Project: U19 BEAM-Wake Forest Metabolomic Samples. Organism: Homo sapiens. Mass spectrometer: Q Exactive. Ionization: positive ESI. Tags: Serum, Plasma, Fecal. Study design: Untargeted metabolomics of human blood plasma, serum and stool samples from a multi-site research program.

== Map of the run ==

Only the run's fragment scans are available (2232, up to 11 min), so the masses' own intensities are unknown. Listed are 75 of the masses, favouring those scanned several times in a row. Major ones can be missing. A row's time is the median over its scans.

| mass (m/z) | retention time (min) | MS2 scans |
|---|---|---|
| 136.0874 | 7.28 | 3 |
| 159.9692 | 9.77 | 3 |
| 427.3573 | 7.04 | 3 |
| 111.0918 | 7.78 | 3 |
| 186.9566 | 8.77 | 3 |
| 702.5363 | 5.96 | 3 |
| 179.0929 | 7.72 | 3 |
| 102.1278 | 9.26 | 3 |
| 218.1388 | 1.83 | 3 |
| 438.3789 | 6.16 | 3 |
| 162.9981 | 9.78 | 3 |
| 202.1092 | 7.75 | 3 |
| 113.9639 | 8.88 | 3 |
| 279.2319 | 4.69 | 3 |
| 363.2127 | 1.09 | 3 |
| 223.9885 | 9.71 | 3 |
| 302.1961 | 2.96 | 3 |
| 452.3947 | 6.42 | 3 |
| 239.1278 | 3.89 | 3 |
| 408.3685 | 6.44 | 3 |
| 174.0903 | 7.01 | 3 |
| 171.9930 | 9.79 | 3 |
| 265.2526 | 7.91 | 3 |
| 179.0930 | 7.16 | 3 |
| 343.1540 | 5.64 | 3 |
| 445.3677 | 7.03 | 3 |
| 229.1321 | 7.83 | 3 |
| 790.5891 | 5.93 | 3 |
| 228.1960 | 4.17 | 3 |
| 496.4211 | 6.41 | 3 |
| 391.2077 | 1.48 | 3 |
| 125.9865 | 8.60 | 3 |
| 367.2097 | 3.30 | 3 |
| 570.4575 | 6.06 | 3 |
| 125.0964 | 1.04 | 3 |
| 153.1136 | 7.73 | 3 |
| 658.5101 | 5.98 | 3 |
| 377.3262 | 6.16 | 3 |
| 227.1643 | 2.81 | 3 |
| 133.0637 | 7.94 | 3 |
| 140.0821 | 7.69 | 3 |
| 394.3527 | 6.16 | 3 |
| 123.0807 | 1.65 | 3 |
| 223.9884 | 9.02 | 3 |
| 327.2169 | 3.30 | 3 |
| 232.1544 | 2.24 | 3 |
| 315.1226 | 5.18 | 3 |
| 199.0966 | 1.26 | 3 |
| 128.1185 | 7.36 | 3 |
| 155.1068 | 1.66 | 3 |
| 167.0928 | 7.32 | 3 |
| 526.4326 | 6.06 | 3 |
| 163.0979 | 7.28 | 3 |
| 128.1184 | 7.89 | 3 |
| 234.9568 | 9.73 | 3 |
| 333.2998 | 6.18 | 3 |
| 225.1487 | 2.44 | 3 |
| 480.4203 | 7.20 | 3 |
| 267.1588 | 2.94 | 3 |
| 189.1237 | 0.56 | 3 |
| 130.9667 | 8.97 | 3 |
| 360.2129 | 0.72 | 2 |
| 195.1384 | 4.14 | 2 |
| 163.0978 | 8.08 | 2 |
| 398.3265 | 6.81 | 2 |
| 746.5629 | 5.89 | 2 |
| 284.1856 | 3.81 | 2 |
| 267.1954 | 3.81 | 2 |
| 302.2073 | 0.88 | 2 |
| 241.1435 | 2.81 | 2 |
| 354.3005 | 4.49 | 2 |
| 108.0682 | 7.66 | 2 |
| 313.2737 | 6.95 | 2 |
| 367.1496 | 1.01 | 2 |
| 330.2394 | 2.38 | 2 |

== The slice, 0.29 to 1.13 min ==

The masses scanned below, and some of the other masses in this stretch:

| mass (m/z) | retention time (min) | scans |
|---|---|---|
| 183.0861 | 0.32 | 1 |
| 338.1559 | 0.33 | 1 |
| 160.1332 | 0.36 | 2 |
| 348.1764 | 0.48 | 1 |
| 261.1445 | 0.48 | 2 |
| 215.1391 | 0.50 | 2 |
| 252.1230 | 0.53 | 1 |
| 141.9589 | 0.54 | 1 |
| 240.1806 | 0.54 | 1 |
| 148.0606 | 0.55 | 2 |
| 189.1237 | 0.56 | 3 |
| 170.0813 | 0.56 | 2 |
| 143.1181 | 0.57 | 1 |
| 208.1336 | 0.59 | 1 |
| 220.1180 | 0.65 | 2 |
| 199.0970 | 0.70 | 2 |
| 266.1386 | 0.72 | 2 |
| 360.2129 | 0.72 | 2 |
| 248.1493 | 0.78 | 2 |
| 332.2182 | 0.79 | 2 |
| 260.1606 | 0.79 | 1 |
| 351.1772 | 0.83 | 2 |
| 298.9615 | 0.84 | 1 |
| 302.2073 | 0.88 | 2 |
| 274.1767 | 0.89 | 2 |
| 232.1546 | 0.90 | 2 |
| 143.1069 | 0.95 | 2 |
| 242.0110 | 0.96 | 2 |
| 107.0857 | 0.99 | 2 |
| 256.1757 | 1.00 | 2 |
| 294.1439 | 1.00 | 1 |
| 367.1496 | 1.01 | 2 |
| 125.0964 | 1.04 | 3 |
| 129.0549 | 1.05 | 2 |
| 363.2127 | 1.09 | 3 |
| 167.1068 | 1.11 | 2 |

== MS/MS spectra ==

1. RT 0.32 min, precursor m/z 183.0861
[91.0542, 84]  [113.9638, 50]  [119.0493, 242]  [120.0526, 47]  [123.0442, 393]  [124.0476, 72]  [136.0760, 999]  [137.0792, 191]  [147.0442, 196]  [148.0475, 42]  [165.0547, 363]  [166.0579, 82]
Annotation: Ion formula probably C6H15O6+. Another ion of the same compound would help confirm this. Some main peaks are unassigned, so the spectrum may be mixed.

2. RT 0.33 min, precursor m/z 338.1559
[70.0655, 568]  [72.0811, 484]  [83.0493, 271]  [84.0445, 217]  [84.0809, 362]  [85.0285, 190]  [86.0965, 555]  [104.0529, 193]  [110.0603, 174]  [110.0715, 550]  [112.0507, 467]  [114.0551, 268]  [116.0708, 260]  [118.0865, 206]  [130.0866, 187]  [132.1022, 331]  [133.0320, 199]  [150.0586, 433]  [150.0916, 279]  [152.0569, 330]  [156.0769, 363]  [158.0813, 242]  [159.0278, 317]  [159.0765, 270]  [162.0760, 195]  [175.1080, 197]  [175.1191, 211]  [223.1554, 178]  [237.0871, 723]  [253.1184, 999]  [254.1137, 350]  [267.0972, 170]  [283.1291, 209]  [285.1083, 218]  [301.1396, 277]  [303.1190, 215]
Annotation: Mass differences fit H2O + NH3 to 303.1190. Small ions: 162.0760 C6H12NO4+, 159.0765 C6H11N2O3+, 158.0813 C7H12NO3+, 156.0769 C6H10N3O2+, 150.0916 C9H12NO+, 132.1022 C6H14NO2+, 130.0866 C6H12NO2+, 118.0865 C5H12NO2+, 116.0708 C5H10NO2+, 114.0551 C5H8NO2+, 112.0507 C4H6N3O+, 110.0715 C5H8N3+, 110.0603 C6H8NO+, 86.0965 C5H12N+, 85.0285 C4H5O2+, 84.0809 C5H10N+, 84.0445 C4H6NO+, 83.0493 C5H7O+, 72.0811 C4H10N+, 70.0655 C4H8N+. Formula: undetermined. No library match.

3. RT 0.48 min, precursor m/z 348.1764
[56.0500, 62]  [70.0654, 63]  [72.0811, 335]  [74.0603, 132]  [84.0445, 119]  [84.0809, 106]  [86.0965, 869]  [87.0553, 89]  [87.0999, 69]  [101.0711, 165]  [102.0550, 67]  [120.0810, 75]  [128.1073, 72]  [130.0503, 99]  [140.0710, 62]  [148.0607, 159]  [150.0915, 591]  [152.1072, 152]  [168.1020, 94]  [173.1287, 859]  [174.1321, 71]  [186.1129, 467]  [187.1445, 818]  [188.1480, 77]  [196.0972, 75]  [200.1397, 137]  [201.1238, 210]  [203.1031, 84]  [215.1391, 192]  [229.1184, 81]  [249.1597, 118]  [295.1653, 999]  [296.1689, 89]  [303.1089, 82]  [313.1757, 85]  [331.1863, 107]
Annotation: Ion C14H26N3O7+, likely [M+H]+ of C14H25N3O7; structure open. (p = 0.99). Likely class: Polypeptides.
Peak formulas, by exact mass: 56.0500 C3H6N+; 70.0654 C4H8N+; 72.0811 C4H10N+; 74.0603 C3H8NO+; 84.0445 C4H6NO+; 84.0809 C5H10N+; 86.0965 C5H12N+; 87.0553 C3H7N2O+; 101.0711 C4H9N2O+; 102.0550 C4H8NO2+; 120.0810 C8H10N+; 128.1073 C7H14NO+; 130.0503 C5H8NO3+; 140.0710 C7H10NO2+; 148.0607 C5H10NO4+; 150.0915 C9H12NO+ loss of C5H14N2O6; 152.1072 C9H14NO+ loss of C5H12N2O6; 168.1020 C9H14NO2+ loss of C5H12N2O5; 173.1287 C8H17N2O2+ loss of C6H9NO5; 186.1129 C9H16NO3+ loss of C5H10N2O4; 187.1445 C9H19N2O2+ loss of C5H7NO5; 196.0972 C10H14NO3+ loss of C4H12N2O4; 200.1397 C9H18N3O2+ loss of C5H8O5; 201.1238 C9H17N2O3+ loss of C5H9NO4; 203.1031 C8H15N2O4+ loss of C6H11NO3; 215.1391 C10H19N2O3+ loss of C4H7NO4; 229.1184 C10H17N2O4+ loss of C4H9NO3

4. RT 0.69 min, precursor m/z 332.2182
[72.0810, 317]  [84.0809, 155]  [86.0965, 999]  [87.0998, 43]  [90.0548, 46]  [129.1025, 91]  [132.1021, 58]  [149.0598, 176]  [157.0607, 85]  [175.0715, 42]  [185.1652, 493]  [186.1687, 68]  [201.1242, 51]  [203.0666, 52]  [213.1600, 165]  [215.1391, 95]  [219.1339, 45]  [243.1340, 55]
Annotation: Ion C15H30N3O5+, likely [M+H]+ of C15H29N3O5; structure open. (p = 0.97).
Peak formulas, by exact mass: 72.0810 C4H10N+; 84.0809 C5H10N+; 86.0965 C5H12N+; 90.0548 C3H8NO2+; 129.1025 C6H13N2O+; 132.1021 C6H14NO2+; 149.0598 C9H9O2+; 157.0607 C6H9N2O3+ loss of C9H21NO2; 175.0715 C6H11N2O4+ loss of C9H19NO; 185.1652 C10H21N2O+ loss of C5H9NO4; 201.1242 C9H17N2O3+ loss of C6H13NO2; 203.0666 C7H11N2O5+ loss of C8H19N; 213.1600 C11H21N2O2+ loss of C4H9NO3; 215.1391 C10H19N2O3+ loss of C5H11NO2; 219.1339 C9H19N2O4+ loss of C6H11NO; 243.1340 C11H19N2O4+ loss of C4H11NO

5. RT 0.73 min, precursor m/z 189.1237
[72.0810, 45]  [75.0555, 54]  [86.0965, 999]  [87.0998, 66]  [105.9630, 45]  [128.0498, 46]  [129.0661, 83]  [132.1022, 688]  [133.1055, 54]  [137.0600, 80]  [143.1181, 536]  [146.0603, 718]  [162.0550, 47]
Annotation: Ion C8H17N2O3+, likely [M+H]+ of C8H16N2O3; structure open. (p = 0.98).
Peak formulas, by exact mass: 72.0810 C4H10N+ loss of C4H7NO3; 75.0555 C2H7N2O+ loss of C6H10O2; 86.0965 C5H12N+ loss of C3H5NO3; 129.0661 C5H9N2O2+ loss of C3H8O; 132.1022 C6H14NO2+ loss of C2H3NO; 143.1181 C7H15N2O+ loss of CH2O2
Possible structures for C8H16N2O3 [M+H]+ (probability): Gly-Leu, CC(C)CC(NC(=O)CN)C(=O)O 21%; Gly-Ile, CCC(C)C(NC(=O)CN)C(=O)O 10%; other 69%

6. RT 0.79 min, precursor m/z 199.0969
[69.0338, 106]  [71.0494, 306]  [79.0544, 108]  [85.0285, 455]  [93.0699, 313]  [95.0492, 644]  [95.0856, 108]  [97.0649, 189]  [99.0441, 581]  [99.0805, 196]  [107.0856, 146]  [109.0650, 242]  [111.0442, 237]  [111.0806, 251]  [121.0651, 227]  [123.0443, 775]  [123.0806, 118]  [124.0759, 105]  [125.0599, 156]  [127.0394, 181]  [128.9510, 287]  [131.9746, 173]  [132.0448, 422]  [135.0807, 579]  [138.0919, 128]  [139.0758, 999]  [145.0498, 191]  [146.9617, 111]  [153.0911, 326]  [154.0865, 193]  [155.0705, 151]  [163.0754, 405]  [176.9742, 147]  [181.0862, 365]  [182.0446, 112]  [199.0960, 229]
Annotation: Precursor ion composition C10H15O4+; no structure assigned.
Peak formulas, by exact mass: 69.0338 C4H5O+ loss of C6H10O3; 71.0494 C4H7O+ loss of C6H8O3; 79.0544 C6H7+ loss of C4H8O4; 85.0285 C4H5O2+ loss of C6H10O2; 93.0699 C7H9+ loss of C3H6O4; 95.0492 C6H7O+ loss of C4H8O3; 95.0856 C7H11+ loss of C3H4O4; 97.0649 C6H9O+ loss of C4H6O3; 99.0441 C5H7O2+ loss of C5H8O2; 99.0805 C6H11O+ loss of C4H4O3; 107.0856 C8H11+ loss of C2H4O4; 109.0650 C7H9O+ loss of C3H6O3; 111.0442 C6H7O2+ loss of C4H8O2; 111.0806 C7H11O+ loss of C3H4O3; 121.0651 C8H9O+ loss of C2H6O3; 123.0443 C7H7O2+ loss of C3H8O2; 123.0806 C8H11O+ loss of C2H4O3; 125.0599 C7H9O2+ loss of C3H6O2; 127.0394 C6H7O3+ loss of C4H8O; 135.0807 C9H11O+ loss of CH2O2 + H2O; 139.0758 C8H11O2+ loss of C2H4O2; 145.0498 C6H9O4+ loss of C4H6; 153.0911 C9H13O2+ loss of CH2O2; 155.0705 C8H11O3+ loss of C2H4O; 163.0754 C10H11O2+ loss of 2 H2O; 181.0862 C10H13O3+ loss of H2O; 199.0960 C10H15O4+ (precursor)

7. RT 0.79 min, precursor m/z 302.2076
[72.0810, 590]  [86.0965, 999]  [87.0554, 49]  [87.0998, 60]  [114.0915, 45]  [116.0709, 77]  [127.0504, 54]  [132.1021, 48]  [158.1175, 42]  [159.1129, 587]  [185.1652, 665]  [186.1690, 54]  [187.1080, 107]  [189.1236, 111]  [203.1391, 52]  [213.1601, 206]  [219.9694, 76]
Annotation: Ion C14H28N3O4+, likely [M+H]+ of C14H27N3O4; structure open. (p = 0.97).
Peak formulas, by exact mass: 72.0810 C4H10N+; 86.0965 C5H12N+; 87.0554 C3H7N2O+; 114.0915 C6H12NO+ loss of C8H16N2O3; 116.0709 C5H10NO2+ loss of C9H18N2O2; 127.0504 C5H7N2O2+ loss of C9H21NO2; 132.1021 C6H14NO2+ loss of C8H14N2O2; 158.1175 C8H16NO2+ loss of C6H12N2O2; 159.1129 C7H15N2O2+ loss of C7H13NO2; 185.1652 C10H21N2O+ loss of C4H7NO3; 187.1080 C8H15N2O3+ loss of C6H13NO; 189.1236 C8H17N2O3+ loss of C6H11NO; 203.1391 C9H19N2O3+ loss of C5H9NO; 213.1601 C11H21N2O2+ loss of C3H7NO2
Possible structures for C14H27N3O4 [M+H]+ (probability): Ile-Val-Ala, CCC(C)C(N)C(=O)NC(C(=O)NC(C)C(=O)O)C(C)C 6%; Val-Ile-Ala, CCC(C)C(NC(=O)C(N)C(C)C)C(=O)NC(C)C(=O)O 4%; other 90%

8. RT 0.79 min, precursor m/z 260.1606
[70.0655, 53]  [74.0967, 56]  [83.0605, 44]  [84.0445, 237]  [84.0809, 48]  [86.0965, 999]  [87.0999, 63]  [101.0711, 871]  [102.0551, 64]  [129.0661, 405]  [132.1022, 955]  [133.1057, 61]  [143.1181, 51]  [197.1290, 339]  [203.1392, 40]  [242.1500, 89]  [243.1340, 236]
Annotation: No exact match. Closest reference: gamma-Glutamylleucine, CC(C)CC(NC(=O)CCC(N)C(=O)O)C(=O)O ([M+H]+ 261.1445), shifted by -0.9840 (+HN -O). Ion C11H22N3O4+, neutral C11H21N3O4. The formula is firmer than the structure.
Peak formulas, by exact mass: 83.0605 C4H7N2+ loss of C7H15NO4; 84.0445 C4H6NO+ loss of C7H16N2O3; 86.0965 C5H12N+ loss of C6H10N2O4; 101.0711 C4H9N2O+ loss of C7H13NO3; 102.0551 C4H8NO2+ loss of C7H14N2O2; 129.0661 C5H9N2O2+ loss of C6H13NO2; 132.1022 C6H14NO2+ loss of C5H8N2O2; 197.1290 C10H17N2O2+ loss of CH5NO2; 242.1500 C11H20N3O3+ loss of H2O; 243.1340 C11H19N2O4+ loss of NH3

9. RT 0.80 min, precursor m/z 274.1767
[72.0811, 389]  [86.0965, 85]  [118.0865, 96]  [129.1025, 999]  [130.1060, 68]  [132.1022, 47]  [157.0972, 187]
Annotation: Ion C12H24N3O4+, likely [M+H]+ of C12H23N3O4; structure open. (p = 0.99).
Peak formulas, by exact mass: 72.0811 C4H10N+; 86.0965 C5H12N+ loss of C7H12N2O4; 118.0865 C5H12NO2+ loss of C7H12N2O2; 129.1025 C6H13N2O+ loss of C6H11NO3; 132.1022 C6H14NO2+ loss of C6H10N2O2; 157.0972 C7H13N2O2+ loss of C5H11NO2
Possible structures for C12H23N3O4 [M+H]+ (probability): Gly-Val-Val, CC(C)C(NC(=O)C(NC(=O)CN)C(C)C)C(=O)O 45%; Val-Gly-Val, CC(C)C(N)C(=O)NCC(=O)NC(C(=O)O)C(C)C 5%; other 50%

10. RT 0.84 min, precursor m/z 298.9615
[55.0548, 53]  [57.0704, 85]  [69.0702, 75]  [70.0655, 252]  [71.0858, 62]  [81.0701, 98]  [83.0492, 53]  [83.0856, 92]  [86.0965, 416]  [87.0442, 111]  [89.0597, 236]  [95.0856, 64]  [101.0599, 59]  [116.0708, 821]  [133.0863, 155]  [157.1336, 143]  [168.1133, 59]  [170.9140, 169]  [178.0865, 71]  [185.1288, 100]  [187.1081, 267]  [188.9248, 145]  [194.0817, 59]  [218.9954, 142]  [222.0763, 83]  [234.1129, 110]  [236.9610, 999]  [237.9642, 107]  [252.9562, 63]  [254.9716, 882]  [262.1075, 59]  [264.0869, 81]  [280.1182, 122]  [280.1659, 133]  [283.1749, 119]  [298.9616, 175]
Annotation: Mass differences fit CO2 to 254.9716. Small ions: 95.0856 C7H11+, 89.0597 C4H9O2+, 87.0442 C4H7O2+, 86.0965 C5H12N+, 83.0856 C6H11+, 83.0492 C5H7O+, 81.0701 C6H9+, 71.0858 C5H11+, 70.0655 C4H8N+, 69.0702 C5H9+, 57.0704 C4H9+, 55.0548 C4H7+. Formula: undetermined. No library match.

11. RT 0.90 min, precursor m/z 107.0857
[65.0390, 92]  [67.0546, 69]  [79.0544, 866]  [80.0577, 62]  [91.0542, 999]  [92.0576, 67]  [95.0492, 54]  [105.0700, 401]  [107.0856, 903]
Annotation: The ion is C8H11+. (p = 1.00).
Peak formulas, by exact mass: 65.0390 C5H5+ loss of C3H6; 67.0546 C5H7+ loss of C3H4; 79.0544 C6H7+ loss of C2H4; 91.0542 C7H7+ loss of CH4; 107.0856 C8H11+ (precursor)

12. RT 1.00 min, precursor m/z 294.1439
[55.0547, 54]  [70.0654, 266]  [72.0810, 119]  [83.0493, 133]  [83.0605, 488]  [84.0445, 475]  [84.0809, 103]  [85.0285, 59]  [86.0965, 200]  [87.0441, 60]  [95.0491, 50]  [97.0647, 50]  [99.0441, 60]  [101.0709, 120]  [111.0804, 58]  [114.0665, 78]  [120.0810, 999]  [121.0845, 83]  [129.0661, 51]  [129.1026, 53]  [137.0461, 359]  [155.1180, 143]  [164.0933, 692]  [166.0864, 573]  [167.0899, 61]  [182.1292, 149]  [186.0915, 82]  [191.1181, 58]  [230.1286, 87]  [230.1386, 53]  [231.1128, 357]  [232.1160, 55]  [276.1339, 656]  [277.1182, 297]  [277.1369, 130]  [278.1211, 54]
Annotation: [M+H]+ of C14H19N3O4; a weak lead is Gln-Phe, NC(=O)CCC(N)C(=O)NC(Cc1ccccc1)C(=O)O or something close to it. (p = 0.69).
Peak formulas, by exact mass: 55.0547 C4H7+; 70.0654 C4H8N+; 72.0810 C4H10N+; 83.0493 C5H7O+; 83.0605 C4H7N2+; 84.0445 C4H6NO+; 84.0809 C5H10N+; 85.0285 C4H5O2+; 86.0965 C5H12N+; 87.0441 C4H7O2+; 95.0491 C6H7O+ loss of C8H13N3O3; 97.0647 C6H9O+ loss of C8H11N3O3; 99.0441 C5H7O2+ loss of C9H13N3O2; 101.0709 C4H9N2O+ loss of C10H11NO3; 111.0804 C7H11O+ loss of C7H9N3O3; 114.0665 C4H8N3O+ loss of C10H12O3; 120.0810 C8H10N+ loss of C6H10N2O4; 129.0661 C5H9N2O2+ loss of C9H11NO2; 129.1026 C6H13N2O+ loss of C8H7NO3; 155.1180 C8H15N2O+ loss of C6H5NO3; 166.0864 C9H12NO2+ loss of C5H8N2O2; 182.1292 C9H16N3O+ loss of C5H4O3; 186.0915 C12H12NO+ loss of C2H8N2O3; 191.1181 C11H15N2O+ loss of C3H5NO3; 230.1286 C13H16N3O+ loss of CH2O2 + H2O; 231.1128 C13H15N2O2+ loss of CH5NO2; 276.1339 C14H18N3O3+ loss of H2O; 277.1182 C14H17N2O4+ loss of NH3

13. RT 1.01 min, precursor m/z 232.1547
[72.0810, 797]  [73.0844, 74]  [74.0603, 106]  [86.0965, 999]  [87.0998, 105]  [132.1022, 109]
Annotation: The ion is C11H22NO4+. (p = 1.00). Likely class: Carboxylic acids and derivatives.
Peak formulas, by exact mass: 72.0810 C4H10N+ loss of C7H12O4; 74.0603 C3H8NO+ loss of C8H14O3; 86.0965 C5H12N+ loss of C6H10O4; 132.1022 C6H14NO2+ loss of C5H8O2

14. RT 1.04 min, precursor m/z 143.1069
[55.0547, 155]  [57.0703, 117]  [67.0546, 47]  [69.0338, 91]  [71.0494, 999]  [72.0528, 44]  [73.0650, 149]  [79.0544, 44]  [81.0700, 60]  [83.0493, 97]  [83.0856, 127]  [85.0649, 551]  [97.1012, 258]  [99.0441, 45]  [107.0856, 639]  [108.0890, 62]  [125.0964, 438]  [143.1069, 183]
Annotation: The ion is C8H15O2+. (p = 1.00).
Peak formulas, by exact mass: 55.0547 C4H7+ loss of C4H8O2; 57.0703 C4H9+ loss of C4H6O2; 67.0546 C5H7+ loss of C3H8O2; 69.0338 C4H5O+ loss of C4H10O; 71.0494 C4H7O+ loss of C4H8O; 73.0650 C4H9O+ loss of C4H6O; 79.0544 C6H7+; 81.0700 C6H9+ loss of C2H6O2; 83.0493 C5H7O+ loss of C3H8O; 83.0856 C6H11+ loss of C2H4O2; 85.0649 C5H9O+ loss of C3H6O; 97.1012 C7H13+ loss of CH2O2; 99.0441 C5H7O2+ loss of C3H8; 107.0856 C8H11+ loss of 2 H2O; 125.0964 C8H13O+ loss of H2O; 143.1069 C8H15O2+ (precursor)

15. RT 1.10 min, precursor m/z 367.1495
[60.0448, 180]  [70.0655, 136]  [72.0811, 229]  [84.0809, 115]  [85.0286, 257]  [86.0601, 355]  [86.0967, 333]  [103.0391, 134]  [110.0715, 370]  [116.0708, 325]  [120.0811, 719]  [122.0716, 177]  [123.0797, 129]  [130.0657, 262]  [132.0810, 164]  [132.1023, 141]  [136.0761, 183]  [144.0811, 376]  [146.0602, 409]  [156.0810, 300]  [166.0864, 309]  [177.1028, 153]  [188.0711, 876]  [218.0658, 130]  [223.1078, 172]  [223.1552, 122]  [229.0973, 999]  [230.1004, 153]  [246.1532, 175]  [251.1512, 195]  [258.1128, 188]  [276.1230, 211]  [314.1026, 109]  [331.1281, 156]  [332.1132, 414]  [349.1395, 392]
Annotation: Ion C17H23N2O7+, likely [M+H]+ of C17H22N2O7; structure open. (p = 0.95).
Peak formulas, by exact mass: 60.0448 C2H6NO+; 70.0655 C4H8N+; 72.0811 C4H10N+; 84.0809 C5H10N+; 85.0286 C4H5O2+; 86.0601 C4H8NO+; 86.0967 C5H12N+; 103.0391 C4H7O3+; 116.0708 C5H10NO2+; 120.0811 C8H10N+; 123.0797 C8H11O+; 130.0657 C9H8N+; 132.0810 C9H10N+; 132.1023 C6H14NO2+; 136.0761 C8H10NO+; 144.0811 C10H10N+; 146.0602 C9H8NO+; 156.0810 C11H10N+; 166.0864 C9H12NO2+; 177.1028 C10H13N2O+ loss of C7H10O6; 188.0711 C11H10NO2+ loss of C6H13NO5; 218.0658 C8H12NO6+ loss of C9H11NO; 223.1078 C11H15N2O3+ loss of C6H8O4; 229.0973 C13H13N2O2+ loss of C4H10O5; 251.1512 C14H21NO3+•; 258.1128 C15H16NO3+ loss of C2H7NO4; 276.1230 C15H18NO4+ loss of C2H5NO3; 314.1026 C17H16NO5+ loss of 2 H2O + NH3; 332.1132 C17H18NO6+ loss of H2O + NH3; 349.1395 C17H21N2O6+ loss of H2O
Possible structures for C17H22N2O7 [M+H]+ (probability): 1-beta-D-Glucopyranosyl-L-tryptophan, NC(Cc1cn(C2OC(CO)C(O)C(O)C2O)c2ccccc12)C(=O)O 9%; Tryptophan 2-C-mannoside, NC(Cc1c(C2OC(CO)C(O)C(O)C2O)[nH]c2ccccc12)C(=O)O 6%; other 85%

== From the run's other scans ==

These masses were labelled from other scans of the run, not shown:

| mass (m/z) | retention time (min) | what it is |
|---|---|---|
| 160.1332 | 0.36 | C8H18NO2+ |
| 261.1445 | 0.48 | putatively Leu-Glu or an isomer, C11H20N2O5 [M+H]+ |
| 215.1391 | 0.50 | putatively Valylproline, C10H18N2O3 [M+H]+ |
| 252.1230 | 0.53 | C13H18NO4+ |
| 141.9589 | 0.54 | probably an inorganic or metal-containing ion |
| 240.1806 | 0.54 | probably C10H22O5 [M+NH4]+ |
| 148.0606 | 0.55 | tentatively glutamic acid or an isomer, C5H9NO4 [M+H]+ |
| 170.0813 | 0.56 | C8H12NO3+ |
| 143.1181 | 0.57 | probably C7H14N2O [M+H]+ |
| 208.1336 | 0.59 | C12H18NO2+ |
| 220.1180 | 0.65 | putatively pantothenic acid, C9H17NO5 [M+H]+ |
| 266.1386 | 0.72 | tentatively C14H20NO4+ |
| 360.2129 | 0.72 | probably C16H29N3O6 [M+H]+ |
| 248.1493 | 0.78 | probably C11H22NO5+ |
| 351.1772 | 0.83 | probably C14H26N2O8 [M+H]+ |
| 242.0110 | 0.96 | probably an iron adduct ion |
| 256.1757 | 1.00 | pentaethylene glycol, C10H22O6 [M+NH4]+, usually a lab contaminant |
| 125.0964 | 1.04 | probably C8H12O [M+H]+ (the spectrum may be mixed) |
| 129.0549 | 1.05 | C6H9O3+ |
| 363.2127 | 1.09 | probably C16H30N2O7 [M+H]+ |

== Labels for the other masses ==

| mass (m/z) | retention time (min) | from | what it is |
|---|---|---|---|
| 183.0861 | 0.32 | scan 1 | tentatively C6H15O6+ (the spectrum may be mixed) |
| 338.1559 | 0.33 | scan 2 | unlabelled |
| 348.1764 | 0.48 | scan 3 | probably C14H25N3O7 [M+H]+ |
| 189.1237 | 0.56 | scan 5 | probably C8H16N2O3 [M+H]+ |
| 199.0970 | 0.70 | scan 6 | C10H15O4+ |
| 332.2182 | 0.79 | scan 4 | probably C15H29N3O5 [M+H]+ |
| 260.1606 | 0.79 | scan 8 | probably C11H21N3O4 [M+H]+ |
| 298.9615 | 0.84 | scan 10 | unlabelled |
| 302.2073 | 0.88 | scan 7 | probably C14H27N3O4 [M+H]+ |
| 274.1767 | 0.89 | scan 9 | probably C12H23N3O4 [M+H]+ |
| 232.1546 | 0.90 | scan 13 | C11H22NO4+ |
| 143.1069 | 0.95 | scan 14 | C8H15O2+ |
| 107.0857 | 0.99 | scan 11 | C8H11+ |
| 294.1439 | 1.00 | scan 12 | tentatively Gln-Phe or an isomer, C14H19N3O4 [M+H]+ |
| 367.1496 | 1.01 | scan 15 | probably C17H22N2O7 [M+H]+ |
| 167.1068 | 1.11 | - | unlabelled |